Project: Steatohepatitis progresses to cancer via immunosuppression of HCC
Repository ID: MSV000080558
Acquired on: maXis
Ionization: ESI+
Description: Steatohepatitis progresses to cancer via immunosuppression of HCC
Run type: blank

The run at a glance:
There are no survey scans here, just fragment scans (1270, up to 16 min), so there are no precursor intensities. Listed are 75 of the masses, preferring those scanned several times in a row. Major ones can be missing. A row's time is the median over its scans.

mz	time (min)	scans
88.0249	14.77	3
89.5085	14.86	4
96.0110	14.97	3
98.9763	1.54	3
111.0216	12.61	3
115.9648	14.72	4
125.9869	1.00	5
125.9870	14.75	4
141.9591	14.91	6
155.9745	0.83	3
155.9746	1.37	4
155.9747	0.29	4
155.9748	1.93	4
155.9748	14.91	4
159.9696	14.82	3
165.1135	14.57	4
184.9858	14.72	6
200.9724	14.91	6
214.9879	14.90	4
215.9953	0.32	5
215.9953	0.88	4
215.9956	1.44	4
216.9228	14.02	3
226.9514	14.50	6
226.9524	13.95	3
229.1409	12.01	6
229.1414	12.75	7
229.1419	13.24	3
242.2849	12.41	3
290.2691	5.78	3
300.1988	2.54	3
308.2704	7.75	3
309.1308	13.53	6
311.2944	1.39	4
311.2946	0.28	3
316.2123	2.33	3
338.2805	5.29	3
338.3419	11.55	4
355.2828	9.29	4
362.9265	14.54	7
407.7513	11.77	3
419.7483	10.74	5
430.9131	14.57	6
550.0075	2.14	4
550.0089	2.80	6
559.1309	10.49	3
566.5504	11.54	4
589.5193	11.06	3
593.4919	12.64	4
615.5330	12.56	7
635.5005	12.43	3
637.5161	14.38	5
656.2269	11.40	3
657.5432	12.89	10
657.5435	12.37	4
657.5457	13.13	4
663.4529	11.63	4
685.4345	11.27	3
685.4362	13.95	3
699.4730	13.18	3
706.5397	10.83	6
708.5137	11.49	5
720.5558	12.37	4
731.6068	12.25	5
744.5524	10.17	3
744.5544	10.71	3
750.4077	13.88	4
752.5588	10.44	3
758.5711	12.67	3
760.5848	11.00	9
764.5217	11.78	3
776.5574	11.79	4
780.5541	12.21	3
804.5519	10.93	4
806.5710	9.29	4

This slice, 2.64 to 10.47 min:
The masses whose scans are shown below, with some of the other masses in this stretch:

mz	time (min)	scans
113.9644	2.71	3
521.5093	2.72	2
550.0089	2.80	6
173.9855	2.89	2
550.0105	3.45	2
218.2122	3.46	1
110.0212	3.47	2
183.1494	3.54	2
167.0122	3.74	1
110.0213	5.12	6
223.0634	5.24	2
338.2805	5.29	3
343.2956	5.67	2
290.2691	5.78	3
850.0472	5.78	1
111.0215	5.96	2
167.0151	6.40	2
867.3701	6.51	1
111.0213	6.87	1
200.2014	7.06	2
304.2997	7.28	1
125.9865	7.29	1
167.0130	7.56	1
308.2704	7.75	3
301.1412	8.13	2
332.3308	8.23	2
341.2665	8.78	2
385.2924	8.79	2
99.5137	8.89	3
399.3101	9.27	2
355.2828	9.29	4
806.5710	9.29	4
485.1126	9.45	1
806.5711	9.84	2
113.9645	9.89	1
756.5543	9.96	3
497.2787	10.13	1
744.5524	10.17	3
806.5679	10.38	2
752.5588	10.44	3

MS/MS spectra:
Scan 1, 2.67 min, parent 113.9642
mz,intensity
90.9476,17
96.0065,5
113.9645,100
Reads as iron adduct ion (FeC2H4NO+). A better scan would help confirm this. Estimated probability 0.94.

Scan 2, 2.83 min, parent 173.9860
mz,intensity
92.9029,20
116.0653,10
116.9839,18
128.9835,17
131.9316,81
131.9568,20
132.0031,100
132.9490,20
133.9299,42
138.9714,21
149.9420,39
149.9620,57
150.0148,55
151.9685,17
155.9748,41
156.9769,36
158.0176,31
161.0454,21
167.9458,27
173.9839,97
Mass differences fit H2O to 155.9748. Ion formula probably C5H4NO4S+. A better scan would help confirm this. Much of the strong signal is not assigned to this ion.

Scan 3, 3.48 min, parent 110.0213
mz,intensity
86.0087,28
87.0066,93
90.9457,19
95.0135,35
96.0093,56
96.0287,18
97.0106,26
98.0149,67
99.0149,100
No formula scored well. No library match.

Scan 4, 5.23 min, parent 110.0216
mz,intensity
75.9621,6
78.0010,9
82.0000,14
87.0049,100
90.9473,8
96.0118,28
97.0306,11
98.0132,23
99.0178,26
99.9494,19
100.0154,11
Likely inorganic or metal-containing ion. Estimated probability 0.81.

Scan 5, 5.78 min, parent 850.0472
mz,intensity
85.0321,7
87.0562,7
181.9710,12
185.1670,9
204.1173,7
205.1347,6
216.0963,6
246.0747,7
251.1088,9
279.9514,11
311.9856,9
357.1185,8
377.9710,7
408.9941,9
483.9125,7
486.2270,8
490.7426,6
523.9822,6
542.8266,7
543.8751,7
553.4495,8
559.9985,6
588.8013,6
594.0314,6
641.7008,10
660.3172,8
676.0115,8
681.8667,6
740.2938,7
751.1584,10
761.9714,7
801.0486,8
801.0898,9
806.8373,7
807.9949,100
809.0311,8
Mass differences fit C3H6 to 807.9949. No formula scored well. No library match.

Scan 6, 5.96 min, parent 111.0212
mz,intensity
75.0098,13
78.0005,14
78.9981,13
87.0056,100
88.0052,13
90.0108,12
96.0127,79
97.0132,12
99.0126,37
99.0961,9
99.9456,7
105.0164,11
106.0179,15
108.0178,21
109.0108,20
No formula scored well. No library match.

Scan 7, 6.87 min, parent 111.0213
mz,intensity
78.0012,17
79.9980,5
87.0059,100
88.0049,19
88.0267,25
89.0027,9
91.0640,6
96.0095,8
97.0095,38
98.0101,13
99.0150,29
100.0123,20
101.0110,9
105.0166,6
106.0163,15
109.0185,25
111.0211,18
No formula scored well. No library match.

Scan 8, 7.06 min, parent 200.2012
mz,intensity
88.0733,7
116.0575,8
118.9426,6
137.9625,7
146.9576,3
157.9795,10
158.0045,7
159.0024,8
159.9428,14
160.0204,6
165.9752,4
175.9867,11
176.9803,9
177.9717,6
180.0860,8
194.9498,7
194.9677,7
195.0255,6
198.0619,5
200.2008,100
Ion formula probably C12H26NO+. This spectrum alone may not be enough to confirm it.

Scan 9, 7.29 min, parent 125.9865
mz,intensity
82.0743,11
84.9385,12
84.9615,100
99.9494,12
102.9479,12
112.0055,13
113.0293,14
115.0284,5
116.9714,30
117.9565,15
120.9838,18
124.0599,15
Likely inorganic or metal-containing ion. Estimated probability 0.80.

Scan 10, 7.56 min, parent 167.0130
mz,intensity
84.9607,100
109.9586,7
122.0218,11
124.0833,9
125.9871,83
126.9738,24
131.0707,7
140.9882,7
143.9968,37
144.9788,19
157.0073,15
Likely inorganic or metal-containing ion. A better scan would help confirm this. Estimated probability 0.73.

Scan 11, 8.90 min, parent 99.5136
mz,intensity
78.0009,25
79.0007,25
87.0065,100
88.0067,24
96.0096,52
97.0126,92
No formula scored well. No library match.

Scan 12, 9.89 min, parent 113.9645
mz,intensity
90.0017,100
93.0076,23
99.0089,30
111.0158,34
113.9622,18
Likely inorganic or metal-containing ion. A better scan would help confirm this. Estimated probability 0.75.

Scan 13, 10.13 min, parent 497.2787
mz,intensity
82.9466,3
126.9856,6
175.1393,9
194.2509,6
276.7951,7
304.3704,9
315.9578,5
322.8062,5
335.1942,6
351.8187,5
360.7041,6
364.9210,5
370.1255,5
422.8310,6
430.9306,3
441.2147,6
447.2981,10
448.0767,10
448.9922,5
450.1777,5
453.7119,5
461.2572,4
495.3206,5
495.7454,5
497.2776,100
Mass differences fit 2 H2O to 461.2572, C4H8 to 441.2147. Ion formula probably C28H43NaO4P+. This ion alone may not settle the call.

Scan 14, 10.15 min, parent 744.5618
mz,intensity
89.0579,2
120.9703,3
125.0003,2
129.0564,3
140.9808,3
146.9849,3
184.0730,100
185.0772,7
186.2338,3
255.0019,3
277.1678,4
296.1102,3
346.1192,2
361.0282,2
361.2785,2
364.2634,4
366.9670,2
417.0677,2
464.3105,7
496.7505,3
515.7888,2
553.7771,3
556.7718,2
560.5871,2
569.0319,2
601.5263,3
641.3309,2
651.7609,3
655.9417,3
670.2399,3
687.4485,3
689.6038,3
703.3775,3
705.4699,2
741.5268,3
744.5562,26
Ion C41H79NO8P+, likely [M+H]+ of C41H78NO8P; structure open. Estimated probability 0.80. Class: Glycerophospholipids. A better scan would help confirm this.

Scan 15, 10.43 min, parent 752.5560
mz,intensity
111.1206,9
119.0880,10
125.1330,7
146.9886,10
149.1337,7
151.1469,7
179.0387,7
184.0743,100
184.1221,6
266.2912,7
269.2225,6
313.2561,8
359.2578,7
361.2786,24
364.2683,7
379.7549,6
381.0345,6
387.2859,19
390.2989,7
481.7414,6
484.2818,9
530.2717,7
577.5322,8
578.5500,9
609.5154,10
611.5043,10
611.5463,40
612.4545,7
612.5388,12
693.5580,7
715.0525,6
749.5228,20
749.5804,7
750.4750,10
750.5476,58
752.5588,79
Ion formula probably C43H79NO7P+. Estimated probability 0.57.

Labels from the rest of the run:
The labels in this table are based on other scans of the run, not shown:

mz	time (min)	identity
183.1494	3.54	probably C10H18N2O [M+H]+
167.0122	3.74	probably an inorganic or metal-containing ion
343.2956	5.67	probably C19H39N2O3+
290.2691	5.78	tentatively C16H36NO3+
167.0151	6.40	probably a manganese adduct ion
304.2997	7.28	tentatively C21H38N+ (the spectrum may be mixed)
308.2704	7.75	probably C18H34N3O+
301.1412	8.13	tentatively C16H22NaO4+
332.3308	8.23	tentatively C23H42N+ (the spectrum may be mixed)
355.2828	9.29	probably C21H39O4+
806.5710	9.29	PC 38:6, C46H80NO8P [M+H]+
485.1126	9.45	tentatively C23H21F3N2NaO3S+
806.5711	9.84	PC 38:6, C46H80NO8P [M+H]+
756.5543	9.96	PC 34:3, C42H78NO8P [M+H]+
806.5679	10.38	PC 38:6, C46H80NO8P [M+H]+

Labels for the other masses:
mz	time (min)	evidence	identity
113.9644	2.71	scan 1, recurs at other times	probably an iron adduct ion (perhaps background, or a peak's tail)
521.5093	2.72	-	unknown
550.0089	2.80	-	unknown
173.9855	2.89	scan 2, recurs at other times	tentatively C5H4NO4S+ (the spectrum may be mixed) (perhaps background, or a peak's tail)
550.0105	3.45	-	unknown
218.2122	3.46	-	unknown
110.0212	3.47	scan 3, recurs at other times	unknown (perhaps background, or a peak's tail)
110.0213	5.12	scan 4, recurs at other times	probably an inorganic or metal-containing ion (perhaps background, or a peak's tail)
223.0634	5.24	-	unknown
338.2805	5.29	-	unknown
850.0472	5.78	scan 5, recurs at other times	unknown (perhaps background, or a peak's tail)
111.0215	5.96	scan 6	unknown
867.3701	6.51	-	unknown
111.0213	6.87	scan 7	unknown
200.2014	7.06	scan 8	tentatively C12H26NO+
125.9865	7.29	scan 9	probably an inorganic or metal-containing ion
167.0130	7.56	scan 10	probably an inorganic or metal-containing ion
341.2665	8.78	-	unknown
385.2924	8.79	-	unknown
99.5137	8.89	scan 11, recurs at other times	unknown (perhaps background, or a peak's tail)
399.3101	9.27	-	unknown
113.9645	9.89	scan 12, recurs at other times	probably an inorganic or metal-containing ion (perhaps background, or a peak's tail)
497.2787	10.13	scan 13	tentatively C28H43NaO4P+
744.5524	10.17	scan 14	probably C41H78NO8P [M+H]+
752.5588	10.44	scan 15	tentatively C43H79NO7P+